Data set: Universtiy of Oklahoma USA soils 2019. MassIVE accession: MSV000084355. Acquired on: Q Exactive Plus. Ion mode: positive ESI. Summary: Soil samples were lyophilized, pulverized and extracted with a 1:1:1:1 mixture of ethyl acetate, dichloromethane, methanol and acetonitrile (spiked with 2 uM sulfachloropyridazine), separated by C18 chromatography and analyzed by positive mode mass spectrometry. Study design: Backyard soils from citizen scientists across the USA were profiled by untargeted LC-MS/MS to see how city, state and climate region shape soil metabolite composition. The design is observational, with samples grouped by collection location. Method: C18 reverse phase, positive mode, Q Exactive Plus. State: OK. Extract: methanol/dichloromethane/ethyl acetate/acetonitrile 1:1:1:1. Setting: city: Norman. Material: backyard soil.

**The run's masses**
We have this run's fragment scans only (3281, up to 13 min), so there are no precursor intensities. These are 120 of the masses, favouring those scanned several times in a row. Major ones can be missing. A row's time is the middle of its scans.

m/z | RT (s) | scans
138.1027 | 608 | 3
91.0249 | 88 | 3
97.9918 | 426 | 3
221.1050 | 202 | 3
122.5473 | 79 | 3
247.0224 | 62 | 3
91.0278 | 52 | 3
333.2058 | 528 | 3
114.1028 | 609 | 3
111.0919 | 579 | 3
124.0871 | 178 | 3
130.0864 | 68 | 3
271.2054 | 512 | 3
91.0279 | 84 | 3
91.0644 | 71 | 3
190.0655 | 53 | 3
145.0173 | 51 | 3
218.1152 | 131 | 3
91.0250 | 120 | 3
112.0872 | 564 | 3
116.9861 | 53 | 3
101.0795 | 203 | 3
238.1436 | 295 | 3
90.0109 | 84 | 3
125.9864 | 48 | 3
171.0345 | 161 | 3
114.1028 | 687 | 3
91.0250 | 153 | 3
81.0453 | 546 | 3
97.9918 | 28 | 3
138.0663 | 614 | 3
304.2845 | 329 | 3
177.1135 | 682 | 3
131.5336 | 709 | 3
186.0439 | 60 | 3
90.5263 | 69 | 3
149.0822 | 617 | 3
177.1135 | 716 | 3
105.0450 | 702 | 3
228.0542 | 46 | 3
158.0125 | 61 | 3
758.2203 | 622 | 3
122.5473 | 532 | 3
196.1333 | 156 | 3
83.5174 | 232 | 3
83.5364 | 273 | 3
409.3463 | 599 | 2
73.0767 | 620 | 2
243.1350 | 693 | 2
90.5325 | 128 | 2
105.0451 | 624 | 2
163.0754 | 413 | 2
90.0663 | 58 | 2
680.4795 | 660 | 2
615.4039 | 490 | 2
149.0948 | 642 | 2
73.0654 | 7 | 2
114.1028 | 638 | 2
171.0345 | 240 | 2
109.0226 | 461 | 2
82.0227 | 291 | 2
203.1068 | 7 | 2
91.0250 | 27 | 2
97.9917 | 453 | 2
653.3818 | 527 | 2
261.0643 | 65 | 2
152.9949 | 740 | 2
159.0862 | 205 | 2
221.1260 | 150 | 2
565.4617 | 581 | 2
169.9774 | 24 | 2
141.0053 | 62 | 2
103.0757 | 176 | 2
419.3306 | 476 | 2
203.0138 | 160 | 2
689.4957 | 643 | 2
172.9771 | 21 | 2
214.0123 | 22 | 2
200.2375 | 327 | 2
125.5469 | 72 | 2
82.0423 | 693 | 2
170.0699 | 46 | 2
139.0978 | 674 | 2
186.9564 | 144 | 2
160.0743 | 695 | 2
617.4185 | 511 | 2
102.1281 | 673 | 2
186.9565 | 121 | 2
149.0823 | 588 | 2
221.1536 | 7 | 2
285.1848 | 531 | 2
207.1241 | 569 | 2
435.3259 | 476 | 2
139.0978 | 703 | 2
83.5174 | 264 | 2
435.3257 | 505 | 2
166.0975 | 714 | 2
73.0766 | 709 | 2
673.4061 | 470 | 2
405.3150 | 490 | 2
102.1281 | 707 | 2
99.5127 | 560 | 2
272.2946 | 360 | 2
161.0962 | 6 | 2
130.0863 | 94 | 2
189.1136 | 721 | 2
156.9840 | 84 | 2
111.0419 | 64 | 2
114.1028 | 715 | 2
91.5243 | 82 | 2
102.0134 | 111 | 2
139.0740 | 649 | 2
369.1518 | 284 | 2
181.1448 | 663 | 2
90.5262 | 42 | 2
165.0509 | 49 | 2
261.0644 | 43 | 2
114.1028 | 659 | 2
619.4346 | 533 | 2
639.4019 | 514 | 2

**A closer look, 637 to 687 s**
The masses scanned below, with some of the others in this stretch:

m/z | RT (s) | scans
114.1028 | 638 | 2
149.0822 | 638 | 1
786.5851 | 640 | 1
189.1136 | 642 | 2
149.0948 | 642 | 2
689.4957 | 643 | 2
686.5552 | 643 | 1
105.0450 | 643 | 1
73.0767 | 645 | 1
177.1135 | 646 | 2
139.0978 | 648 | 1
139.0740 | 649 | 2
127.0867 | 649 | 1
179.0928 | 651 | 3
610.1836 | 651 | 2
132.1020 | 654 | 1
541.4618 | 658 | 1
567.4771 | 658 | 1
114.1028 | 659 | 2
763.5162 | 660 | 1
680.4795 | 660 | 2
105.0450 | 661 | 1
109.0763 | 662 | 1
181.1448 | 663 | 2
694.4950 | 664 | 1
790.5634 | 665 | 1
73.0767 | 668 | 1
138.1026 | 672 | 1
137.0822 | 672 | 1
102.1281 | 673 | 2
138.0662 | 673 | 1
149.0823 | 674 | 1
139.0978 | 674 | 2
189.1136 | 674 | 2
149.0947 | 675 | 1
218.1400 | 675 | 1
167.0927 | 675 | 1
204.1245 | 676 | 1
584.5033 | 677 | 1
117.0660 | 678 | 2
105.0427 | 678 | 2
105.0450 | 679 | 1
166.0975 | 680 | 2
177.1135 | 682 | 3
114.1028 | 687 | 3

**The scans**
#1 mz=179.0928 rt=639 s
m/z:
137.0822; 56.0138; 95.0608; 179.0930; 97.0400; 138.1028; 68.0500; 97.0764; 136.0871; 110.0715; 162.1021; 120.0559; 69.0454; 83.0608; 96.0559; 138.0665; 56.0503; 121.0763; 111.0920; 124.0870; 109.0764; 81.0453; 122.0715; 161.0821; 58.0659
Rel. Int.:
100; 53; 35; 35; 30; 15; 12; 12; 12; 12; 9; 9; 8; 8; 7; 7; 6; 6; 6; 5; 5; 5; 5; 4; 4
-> The ion is C8H11N4O+.
Peaks:
56.0138 C2H2NO+
56.0503 C3H6N+
58.0659 C3H8N+
68.0500 C4H6N+
69.0454 C3H5N2+
81.0453 C4H5N2+ (loss of C4H6N2O)
83.0608 C4H7N2+ (loss of C4H4N2O)
95.0608 C5H7N2+ (loss of C3H4N2O)
96.0559 C4H6N3+ (loss of C4H5NO)
97.0400 C4H5N2O+ (loss of C4H6N2)
97.0764 C5H9N2+ (loss of C3H2N2O)
109.0764 C6H9N2+ (loss of C2H2N2O)
110.0715 C5H8N3+ (loss of C3H3NO)
111.0920 C6H11N2+ (loss of C2N2O)
120.0559 C6H6N3+ (loss of C2H5NO)
121.0763 C7H9N2+ (loss of CH2N2O)
122.0715 C6H8N3+ (loss of C2H3NO)
124.0870 C6H10N3+ (loss of C2HNO)
136.0871 C7H10N3+ (loss of HNCO)
137.0822 C6H9N4+ (loss of C2H2O)
138.0665 C6H8N3O+ (loss of C2H3N)
161.0821 C8H9N4+ (loss of H2O)
179.0930 C8H11N4O+ precursor

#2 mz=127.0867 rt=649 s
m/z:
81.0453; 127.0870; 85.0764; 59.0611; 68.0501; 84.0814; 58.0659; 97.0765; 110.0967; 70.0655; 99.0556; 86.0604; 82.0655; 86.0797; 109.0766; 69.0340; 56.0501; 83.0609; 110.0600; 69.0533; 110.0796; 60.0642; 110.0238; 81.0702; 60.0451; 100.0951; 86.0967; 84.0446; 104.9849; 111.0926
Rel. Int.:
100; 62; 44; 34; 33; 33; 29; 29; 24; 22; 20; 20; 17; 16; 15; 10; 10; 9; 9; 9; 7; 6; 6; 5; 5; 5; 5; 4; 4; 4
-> The ion is C6H11N2O+.
Peaks:
56.0501 C3H6N+ (loss of C3H5NO)
58.0659 C3H8N+ (loss of C3H3NO)
59.0611 C2H7N2+ (loss of C4H4O)
60.0451 C2H6NO+ (loss of C4H5N)
68.0501 C4H6N+ (loss of C2H5NO)
69.0340 C4H5O+ (loss of C2H6N2)
70.0655 C4H8N+ (loss of C2H3NO)
81.0453 C4H5N2+ (loss of C2H6O)
82.0655 C5H8N+ (loss of CH3NO)
83.0609 C4H7N2+ (loss of C2H4O)
84.0446 C4H6NO+ (loss of C2H5N)
84.0814 C5H10N+ (loss of HNCO)
85.0764 C4H9N2+ (loss of C2H2O)
86.0604 C4H8NO+ (loss of C2H3N)
97.0765 C5H9N2+ (loss of CH2O)
99.0556 C4H7N2O+ (loss of C2H4)
109.0766 C6H9N2+ (loss of H2O)
110.0600 C6H8NO+ (loss of NH3)
127.0870 C6H11N2O+ precursor

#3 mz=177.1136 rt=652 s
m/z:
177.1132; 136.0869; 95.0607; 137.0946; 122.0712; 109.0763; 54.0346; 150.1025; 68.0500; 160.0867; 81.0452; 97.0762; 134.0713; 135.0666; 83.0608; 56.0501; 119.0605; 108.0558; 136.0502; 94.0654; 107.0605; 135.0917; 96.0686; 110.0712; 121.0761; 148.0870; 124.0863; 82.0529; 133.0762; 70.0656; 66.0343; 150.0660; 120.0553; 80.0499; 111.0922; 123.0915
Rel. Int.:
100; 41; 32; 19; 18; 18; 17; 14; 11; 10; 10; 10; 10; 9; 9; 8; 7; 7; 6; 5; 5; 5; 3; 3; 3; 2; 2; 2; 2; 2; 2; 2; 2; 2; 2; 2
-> The ion is C9H13N4+.
Peaks:
54.0346 C3H4N+
56.0501 C3H6N+
66.0343 C4H4N+
68.0500 C4H6N+
70.0656 C4H8N+
80.0499 C5H6N+ (loss of C4H7N3)
81.0452 C4H5N2+ (loss of C5H8N2)
83.0608 C4H7N2+ (loss of C5H6N2)
94.0654 C6H8N+ (loss of C3H5N3)
95.0607 C5H7N2+ (loss of C4H6N2)
97.0762 C5H9N2+ (loss of C4H4N2)
107.0605 C6H7N2+ (loss of C3H6N2)
108.0558 C5H6N3+ (loss of C4H7N)
109.0763 C6H9N2+ (loss of C3H4N2)
110.0712 C5H8N3+ (loss of C4H5N)
111.0922 C6H11N2+ (loss of C3H2N2)
119.0605 C7H7N2+ (loss of C2H6N2)
120.0553 C6H6N3+ (loss of C3H7N)
121.0761 C7H9N2+ (loss of C2H4N2)
122.0712 C6H8N3+ (loss of C3H5N)
123.0915 C7H11N2+ (loss of C2H2N2)
124.0863 C6H10N3+ (loss of C3H3N)
133.0762 C8H9N2+ (loss of CH4N2)
134.0713 C7H8N3+ (loss of C2H5N)
135.0666 C6H7N4+ (loss of C3H6)
135.0917 C8H11N2+ (loss of CH2N2)
136.0869 C7H10N3+ (loss of C2H3N)
137.0946 C7H11N3+•
148.0870 C8H10N3+ (loss of CH3N)
150.1025 C8H12N3+ (loss of HCN)
160.0867 C9H10N3+ (loss of NH3)
177.1132 C9H13N4+ precursor

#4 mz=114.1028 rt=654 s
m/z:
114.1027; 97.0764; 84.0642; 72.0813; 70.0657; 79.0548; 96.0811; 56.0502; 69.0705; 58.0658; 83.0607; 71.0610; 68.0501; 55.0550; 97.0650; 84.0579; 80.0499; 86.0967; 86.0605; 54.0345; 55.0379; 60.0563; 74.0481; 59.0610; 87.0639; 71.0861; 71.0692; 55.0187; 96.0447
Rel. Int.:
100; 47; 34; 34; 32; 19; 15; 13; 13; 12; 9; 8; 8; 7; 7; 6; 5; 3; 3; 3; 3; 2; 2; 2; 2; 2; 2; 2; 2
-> The ion is C5H12N3+.
Peaks:
54.0345 C3H4N+ (loss of C2H8N2)
55.0550 C4H7+ (loss of CH5N3)
56.0502 C3H6N+ (loss of C2H6N2)
58.0658 C3H8N+ (loss of C2H4N2)
59.0610 C2H7N2+ (loss of C3H5N)
68.0501 C4H6N+ (loss of CH6N2)
70.0657 C4H8N+ (loss of CH4N2)
71.0610 C3H7N2+ (loss of C2H5N)
72.0813 C4H10N+ (loss of CH2N2)
83.0607 C4H7N2+ (loss of CH5N)
97.0764 C5H9N2+ (loss of NH3)
114.1027 C5H12N3+ precursor

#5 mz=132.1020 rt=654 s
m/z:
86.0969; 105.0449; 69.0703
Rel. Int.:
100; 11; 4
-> C6H14NO2+; most likely C6H13NO2 as [M+H]+. No structure assigned. Likely class: Carboxylic acids and derivatives.
Chance of each structure for C6H13NO2 [M+H]+:
Leucine, CC(C)CC(N)C(=O)O, p=0.38
Norleucine, CCCCC(N)C(=O)O, p=0.13
Isoleucine, CCC(C)C(N)C(=O)O, p=0.04
something else, p=0.45
Peaks:
69.0703 C5H9+ (loss of CH5NO2)
86.0969 C5H12N+ (loss of CH2O2)

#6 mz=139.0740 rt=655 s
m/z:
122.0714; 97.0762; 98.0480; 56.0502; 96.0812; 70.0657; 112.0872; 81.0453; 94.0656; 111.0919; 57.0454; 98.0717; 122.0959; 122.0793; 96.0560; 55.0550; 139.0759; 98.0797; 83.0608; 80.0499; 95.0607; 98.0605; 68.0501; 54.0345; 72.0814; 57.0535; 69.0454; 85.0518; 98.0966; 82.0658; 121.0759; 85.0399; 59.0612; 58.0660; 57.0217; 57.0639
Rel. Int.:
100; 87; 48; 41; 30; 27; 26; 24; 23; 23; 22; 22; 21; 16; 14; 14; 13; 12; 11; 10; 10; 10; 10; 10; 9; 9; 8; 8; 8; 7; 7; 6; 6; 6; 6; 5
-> Fragments with one fitting formula: 122.0714 C6H8N3+, 98.0605 C5H8NO+, 97.0762 C5H9N2+, 95.0607 C5H7N2+, 94.0656 C6H8N+, 85.0399 C3H5N2O+, 83.0608 C4H7N2+, 82.0658 C5H8N+, 81.0453 C4H5N2+, 80.0499 C5H6N+, 72.0814 C4H10N+, 70.0657 C4H8N+, 69.0454 C3H5N2+, 68.0501 C4H6N+, 59.0612 C2H7N2+, 58.0660 C3H8N+, 55.0550 C4H7+. Commonly read as 70.0657 (proline immonium), though other structures fit. No formula scored well. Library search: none.

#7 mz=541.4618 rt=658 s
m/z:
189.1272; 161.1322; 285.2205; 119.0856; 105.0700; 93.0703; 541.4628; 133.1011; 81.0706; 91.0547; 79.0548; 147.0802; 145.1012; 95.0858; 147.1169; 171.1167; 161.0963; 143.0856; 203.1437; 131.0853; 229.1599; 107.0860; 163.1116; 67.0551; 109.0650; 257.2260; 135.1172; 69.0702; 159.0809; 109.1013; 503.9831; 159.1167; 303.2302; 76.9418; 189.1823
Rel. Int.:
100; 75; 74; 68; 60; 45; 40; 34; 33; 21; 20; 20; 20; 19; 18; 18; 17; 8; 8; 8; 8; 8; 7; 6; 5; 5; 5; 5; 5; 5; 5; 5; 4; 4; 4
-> Best ion formula, uncertain: C36H61O3+.
Peaks:
67.0551 C5H7+
69.0702 C5H9+
79.0548 C6H7+
81.0706 C6H9+
91.0547 C7H7+
93.0703 C7H9+
95.0858 C7H11+
105.0700 C8H9+
107.0860 C8H11+
109.0650 C7H9O+
109.1013 C8H13+
119.0856 C9H11+
131.0853 C10H11+
133.1011 C10H13+
135.1172 C10H15+
143.0856 C11H11+
145.1012 C11H13+
147.0802 C10H11O+
147.1169 C11H15+
159.0809 C11H11O+
159.1167 C12H15+
161.0963 C11H13O+
161.1322 C12H17+
163.1116 C11H15O+
171.1167 C13H15+
189.1272 C13H17O+
203.1437 C14H19O+
229.1599 C16H21O+
257.2260 C19H29+
285.2205 C20H29O+
541.4628 C36H61O3+ precursor

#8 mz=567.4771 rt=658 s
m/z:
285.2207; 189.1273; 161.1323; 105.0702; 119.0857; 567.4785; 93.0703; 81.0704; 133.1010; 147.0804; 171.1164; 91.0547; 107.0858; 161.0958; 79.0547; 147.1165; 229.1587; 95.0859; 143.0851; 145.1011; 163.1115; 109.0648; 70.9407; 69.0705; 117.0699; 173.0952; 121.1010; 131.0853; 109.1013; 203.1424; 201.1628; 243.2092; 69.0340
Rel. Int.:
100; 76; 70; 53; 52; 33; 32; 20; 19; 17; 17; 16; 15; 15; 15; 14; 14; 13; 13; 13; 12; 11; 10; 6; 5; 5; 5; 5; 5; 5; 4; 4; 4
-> Best ion formula, uncertain: C38H63O3+.
Peaks:
69.0340 C4H5O+
69.0705 C5H9+
79.0547 C6H7+
81.0704 C6H9+
91.0547 C7H7+
93.0703 C7H9+
95.0859 C7H11+
105.0702 C8H9+
107.0858 C8H11+
109.0648 C7H9O+
109.1013 C8H13+
117.0699 C9H9+
119.0857 C9H11+
121.1010 C9H13+
131.0853 C10H11+
133.1010 C10H13+
143.0851 C11H11+
145.1011 C11H13+
147.0804 C10H11O+
147.1165 C11H15+
161.0958 C11H13O+
161.1323 C12H17+
163.1115 C11H15O+
171.1164 C13H15+
189.1273 C13H17O+
229.1587 C16H21O+
285.2207 C20H29O+
567.4785 C38H63O3+ precursor

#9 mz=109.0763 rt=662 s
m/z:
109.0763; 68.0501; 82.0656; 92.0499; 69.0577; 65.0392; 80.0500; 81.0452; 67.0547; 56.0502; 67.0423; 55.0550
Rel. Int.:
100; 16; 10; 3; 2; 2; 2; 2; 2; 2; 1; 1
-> The ion is C6H9N2+. Likely class: Organonitrogen compounds.
Peaks:
55.0550 C4H7+ (loss of C2H2N2)
56.0502 C3H6N+ (loss of C3H3N)
65.0392 C5H5+ (loss of CH4N2)
67.0547 C5H7+ (loss of CH2N2)
68.0501 C4H6N+ (loss of C2H3N)
80.0500 C5H6N+ (loss of CH3N)
81.0452 C4H5N2+ (loss of C2H4)
82.0656 C5H8N+ (loss of HCN)
92.0499 C6H6N+ (loss of NH3)
109.0763 C6H9N2+ precursor

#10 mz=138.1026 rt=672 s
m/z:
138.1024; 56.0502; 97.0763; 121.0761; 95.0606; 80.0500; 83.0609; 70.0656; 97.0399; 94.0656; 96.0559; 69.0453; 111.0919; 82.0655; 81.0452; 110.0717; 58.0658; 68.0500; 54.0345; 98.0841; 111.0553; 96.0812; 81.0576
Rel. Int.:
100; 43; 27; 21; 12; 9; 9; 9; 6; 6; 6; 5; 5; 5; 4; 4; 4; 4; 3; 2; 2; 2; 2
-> The ion is C7H12N3+.
Peaks:
54.0345 C3H4N+ (loss of C4H8N2)
56.0502 C3H6N+ (loss of C4H6N2)
58.0658 C3H8N+ (loss of C4H4N2)
68.0500 C4H6N+ (loss of C3H6N2)
69.0453 C3H5N2+ (loss of C4H7N)
70.0656 C4H8N+ (loss of C3H4N2)
80.0500 C5H6N+ (loss of C2H6N2)
81.0452 C4H5N2+ (loss of C3H7N)
82.0655 C5H8N+ (loss of C2H4N2)
83.0609 C4H7N2+ (loss of C3H5N)
94.0656 C6H8N+ (loss of CH4N2)
95.0606 C5H7N2+ (loss of C2H5N)
96.0559 C4H6N3+ (loss of C3H6)
96.0812 C6H10N+ (loss of CH2N2)
97.0763 C5H9N2+ (loss of C2H3N)
110.0717 C5H8N3+ (loss of C2H4)
111.0919 C6H11N2+ (loss of HCN)
121.0761 C7H9N2+ (loss of NH3)
138.1024 C7H12N3+ precursor

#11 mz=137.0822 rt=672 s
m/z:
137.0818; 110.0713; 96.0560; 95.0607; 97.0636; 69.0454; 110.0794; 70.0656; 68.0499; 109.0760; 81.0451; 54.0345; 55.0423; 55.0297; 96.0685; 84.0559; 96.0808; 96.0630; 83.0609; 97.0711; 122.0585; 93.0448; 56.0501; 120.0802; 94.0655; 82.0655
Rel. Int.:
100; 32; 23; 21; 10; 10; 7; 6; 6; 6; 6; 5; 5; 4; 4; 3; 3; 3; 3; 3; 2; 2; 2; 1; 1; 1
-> The ion is C6H9N4+.
Peaks:
54.0345 C3H4N+ (loss of C3H5N3)
55.0297 C2H3N2+ (loss of C4H6N2)
56.0501 C3H6N+ (loss of C3H3N3)
68.0499 C4H6N+ (loss of C2H3N3)
69.0454 C3H5N2+ (loss of C3H4N2)
70.0656 C4H8N+ (loss of C2HN3)
81.0451 C4H5N2+ (loss of C2H4N2)
82.0655 C5H8N+ (loss of CHN3)
83.0609 C4H7N2+ (loss of C2H2N2)
84.0559 C3H6N3+ (loss of C3H3N)
93.0448 C5H5N2+ (loss of CH4N2)
95.0607 C5H7N2+ (loss of CH2N2)
96.0560 C4H6N3+ (loss of C2H3N)
110.0713 C5H8N3+ (loss of HCN)
137.0818 C6H9N4+ precursor

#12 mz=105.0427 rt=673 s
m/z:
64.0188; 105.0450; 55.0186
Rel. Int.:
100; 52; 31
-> The ion is C6H5N2+.
Peaks:
64.0188 C4H2N+ (loss of C2H3N)
105.0450 C6H5N2+ precursor

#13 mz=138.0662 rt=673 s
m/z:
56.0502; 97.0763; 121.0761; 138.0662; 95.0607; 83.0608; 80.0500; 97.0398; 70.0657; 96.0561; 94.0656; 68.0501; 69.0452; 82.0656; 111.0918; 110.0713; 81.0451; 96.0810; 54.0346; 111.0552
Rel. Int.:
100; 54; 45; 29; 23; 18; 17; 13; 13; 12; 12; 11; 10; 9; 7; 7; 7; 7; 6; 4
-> The ion is C6H8N3O+.
Peaks:
54.0346 C3H4N+ (loss of C3H4N2O)
56.0502 C3H6N+ (loss of C3H2N2O)
68.0501 C4H6N+ (loss of C2H2N2O)
69.0452 C3H5N2+ (loss of C3H3NO)
70.0657 C4H8N+ (loss of C2N2O)
80.0500 C5H6N+ (loss of CH2N2O)
81.0451 C4H5N2+ (loss of C2H3NO)
82.0656 C5H8N+ (loss of CN2O)
83.0608 C4H7N2+ (loss of C2HNO)
95.0607 C5H7N2+ (loss of HNCO)
96.0561 C4H6N3+ (loss of C2H2O)
97.0398 C4H5N2O+ (loss of C2H3N)
110.0713 C5H8N3+ (loss of CO)
111.0552 C5H7N2O+ (loss of HCN)
138.0662 C6H8N3O+ precursor

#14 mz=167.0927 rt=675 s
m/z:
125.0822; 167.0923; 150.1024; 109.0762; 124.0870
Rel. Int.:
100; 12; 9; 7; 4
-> C7H11N4O+; most likely C7H10N4O as [M+H]+. No structure assigned. Likely class: Organonitrogen compounds.
Chance of each structure for C7H10N4O [M+H]+:
CC(=O)Nc1nc(C)nc(C)n1 (in silico), p=0.06
CC(=O)Nc1nnc(C)c(C)n1 (in silico), p=0.05
N-[6-(methylamino)pyrimidin-4-yl]acetamide, CNc1cc(NC(C)=O)ncn1, p=0.04
something else, p=0.85
Peaks:
109.0762 C6H9N2+ (loss of CH2N2O)
124.0870 C6H10N3+ (loss of HNCO)
125.0822 C5H9N4+ (loss of C2H2O)
167.0923 C7H11N4O+ precursor

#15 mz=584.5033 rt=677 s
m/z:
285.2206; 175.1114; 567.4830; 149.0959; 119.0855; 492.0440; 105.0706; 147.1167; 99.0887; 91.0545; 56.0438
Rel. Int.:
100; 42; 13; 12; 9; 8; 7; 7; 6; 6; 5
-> Best ion formula, uncertain: C38H66NO3+.
Peaks:
91.0545 C7H7+
105.0706 C8H9+
119.0855 C9H11+
147.1167 C11H15+
149.0959 C10H13O+
175.1114 C12H15O+
285.2206 C20H29O+

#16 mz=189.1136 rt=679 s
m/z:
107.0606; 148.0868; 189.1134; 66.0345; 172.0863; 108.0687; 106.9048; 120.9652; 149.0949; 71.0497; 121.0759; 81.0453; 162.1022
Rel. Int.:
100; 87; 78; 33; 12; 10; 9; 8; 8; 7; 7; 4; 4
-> The ion is C10H13N4+.
Peaks:
66.0345 C4H4N+
81.0453 C4H5N2+
107.0606 C6H7N2+ (loss of C4H6N2)
108.0687 C6H8N2+•
121.0759 C7H9N2+ (loss of C3H4N2)
148.0868 C8H10N3+ (loss of C2H3N)
162.1022 C9H12N3+ (loss of HCN)
172.0863 C10H10N3+ (loss of NH3)
189.1134 C10H13N4+ precursor

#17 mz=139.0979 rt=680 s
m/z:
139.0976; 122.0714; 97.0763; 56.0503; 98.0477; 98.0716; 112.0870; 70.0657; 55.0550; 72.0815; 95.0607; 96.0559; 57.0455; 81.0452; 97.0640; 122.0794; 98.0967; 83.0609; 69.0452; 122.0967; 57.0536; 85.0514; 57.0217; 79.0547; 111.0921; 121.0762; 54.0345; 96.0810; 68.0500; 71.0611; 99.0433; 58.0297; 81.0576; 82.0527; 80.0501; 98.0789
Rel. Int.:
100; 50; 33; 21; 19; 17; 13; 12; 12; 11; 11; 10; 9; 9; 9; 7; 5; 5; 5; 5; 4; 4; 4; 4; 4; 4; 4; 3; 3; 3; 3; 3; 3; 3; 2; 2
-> The ion is C6H11N4+.
Peaks:
54.0345 C3H4N+ (loss of C3H7N3)
55.0550 C4H7+ (loss of C2H4N4)
56.0503 C3H6N+ (loss of C3H5N3)
57.0455 C2H5N2+ (loss of C4H6N2)
68.0500 C4H6N+ (loss of C2H5N3)
69.0452 C3H5N2+ (loss of C3H6N2)
70.0657 C4H8N+ (loss of C2H3N3)
71.0611 C3H7N2+ (loss of C3H4N2)
72.0815 C4H10N+ (loss of C2HN3)
80.0501 C5H6N+ (loss of CH5N3)
81.0452 C4H5N2+ (loss of C2H6N2)
83.0609 C4H7N2+ (loss of C2H4N2)
95.0607 C5H7N2+ (loss of CH4N2)
96.0559 C4H6N3+ (loss of C2H5N)
97.0763 C5H9N2+ (loss of CH2N2)
98.0716 C4H8N3+ (loss of C2H3N)
112.0870 C5H10N3+ (loss of HCN)
122.0714 C6H8N3+ (loss of NH3)
139.0976 C6H11N4+ precursor

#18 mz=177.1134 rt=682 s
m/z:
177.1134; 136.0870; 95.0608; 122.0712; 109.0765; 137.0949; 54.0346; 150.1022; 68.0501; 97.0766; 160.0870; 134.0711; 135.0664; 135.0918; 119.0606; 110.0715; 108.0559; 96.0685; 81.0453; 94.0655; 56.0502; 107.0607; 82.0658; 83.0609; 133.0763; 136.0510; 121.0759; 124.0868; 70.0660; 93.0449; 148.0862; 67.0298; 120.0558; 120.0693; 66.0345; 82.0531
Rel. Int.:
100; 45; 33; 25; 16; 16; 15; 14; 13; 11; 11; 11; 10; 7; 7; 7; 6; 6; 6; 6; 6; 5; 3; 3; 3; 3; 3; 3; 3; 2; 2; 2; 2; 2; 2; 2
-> The ion is C9H13N4+.
Peaks:
54.0346 C3H4N+
56.0502 C3H6N+
66.0345 C4H4N+
67.0298 C3H3N2+
68.0501 C4H6N+
70.0660 C4H8N+
81.0453 C4H5N2+ (loss of C5H8N2)
82.0658 C5H8N+ (loss of C4H5N3)
83.0609 C4H7N2+ (loss of C5H6N2)
93.0449 C5H5N2+ (loss of C4H8N2)
94.0655 C6H8N+ (loss of C3H5N3)
95.0608 C5H7N2+ (loss of C4H6N2)
97.0766 C5H9N2+ (loss of C4H4N2)
107.0607 C6H7N2+ (loss of C3H6N2)
108.0559 C5H6N3+ (loss of C4H7N)
109.0765 C6H9N2+ (loss of C3H4N2)
110.0715 C5H8N3+ (loss of C4H5N)
119.0606 C7H7N2+ (loss of C2H6N2)
120.0558 C6H6N3+ (loss of C3H7N)
121.0759 C7H9N2+ (loss of C2H4N2)
122.0712 C6H8N3+ (loss of C3H5N)
124.0868 C6H10N3+ (loss of C3H3N)
133.0763 C8H9N2+ (loss of CH4N2)
134.0711 C7H8N3+ (loss of C2H5N)
135.0664 C6H7N4+ (loss of C3H6)
135.0918 C8H11N2+ (loss of CH2N2)
136.0870 C7H10N3+ (loss of C2H3N)
137.0949 C7H11N3+•
150.1022 C8H12N3+ (loss of HCN)
160.0870 C9H10N3+ (loss of NH3)
177.1134 C9H13N4+ precursor

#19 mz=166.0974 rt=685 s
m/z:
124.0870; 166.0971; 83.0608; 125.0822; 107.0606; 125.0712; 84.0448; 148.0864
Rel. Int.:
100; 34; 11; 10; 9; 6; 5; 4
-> C8H12N3O+; most likely C8H11N3O as [M+H]+. No structure assigned.
Chance of each structure for C8H11N3O [M+H]+:
N-(2,5-dimethylpyrimidin-4-yl)acetamide, CC(=O)Nc1nc(C)ncc1C (in silico), p=0.09
CC(=O)Nc1cnc(C)nc1C (in silico), p=0.04
CC(=O)Nc1nc(C)cnc1C (in silico), p=0.04
something else, p=0.83
Peaks:
83.0608 C4H7N2+ (loss of C4H5NO)
84.0448 C4H6NO+ (loss of C4H6N2)
107.0606 C6H7N2+ (loss of C2H5NO)
124.0870 C6H10N3+ (loss of C2H2O)
125.0712 C6H9N2O+ (loss of C2H3N)
148.0864 C8H10N3+ (loss of H2O)
166.0971 C8H12N3O+ precursor

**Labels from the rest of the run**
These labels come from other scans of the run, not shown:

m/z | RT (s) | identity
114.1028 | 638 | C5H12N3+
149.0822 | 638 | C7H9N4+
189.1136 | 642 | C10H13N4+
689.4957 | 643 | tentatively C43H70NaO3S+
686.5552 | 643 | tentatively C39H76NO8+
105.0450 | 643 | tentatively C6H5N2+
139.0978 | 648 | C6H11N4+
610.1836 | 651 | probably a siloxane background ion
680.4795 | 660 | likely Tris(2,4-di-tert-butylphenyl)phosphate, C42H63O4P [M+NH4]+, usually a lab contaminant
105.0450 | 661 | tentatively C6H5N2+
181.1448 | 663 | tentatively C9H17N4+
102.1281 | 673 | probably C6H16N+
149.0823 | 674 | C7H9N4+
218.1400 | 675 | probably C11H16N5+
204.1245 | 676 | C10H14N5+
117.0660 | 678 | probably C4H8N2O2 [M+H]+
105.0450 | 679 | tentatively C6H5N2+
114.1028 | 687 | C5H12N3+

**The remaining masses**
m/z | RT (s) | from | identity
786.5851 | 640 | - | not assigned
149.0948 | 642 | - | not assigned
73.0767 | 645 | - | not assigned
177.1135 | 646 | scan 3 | C9H13N4+
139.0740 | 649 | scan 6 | not assigned
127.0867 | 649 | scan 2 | C6H11N2O+
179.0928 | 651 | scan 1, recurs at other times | C8H11N4O+ (perhaps background, or a peak's tail)
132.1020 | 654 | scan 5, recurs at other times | probably C6H13NO2 [M+H]+ (perhaps background, or a peak's tail)
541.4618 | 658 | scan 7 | tentatively C36H61O3+
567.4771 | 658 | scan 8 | tentatively C38H63O3+
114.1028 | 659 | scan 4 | C5H12N3+
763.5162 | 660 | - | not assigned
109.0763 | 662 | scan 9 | C6H9N2+
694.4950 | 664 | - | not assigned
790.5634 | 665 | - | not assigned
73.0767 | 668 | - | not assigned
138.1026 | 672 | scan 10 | C7H12N3+
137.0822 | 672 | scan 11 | C6H9N4+
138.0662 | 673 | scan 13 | C6H8N3O+
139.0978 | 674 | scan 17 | C6H11N4+
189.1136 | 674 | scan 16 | C10H13N4+
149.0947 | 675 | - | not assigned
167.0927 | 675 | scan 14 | probably C7H10N4O [M+H]+
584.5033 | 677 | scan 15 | tentatively C38H66NO3+
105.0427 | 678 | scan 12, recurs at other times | C6H5N2+ (perhaps background, or a peak's tail)
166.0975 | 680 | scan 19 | probably C8H11N3O [M+H]+
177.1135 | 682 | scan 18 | C9H13N4+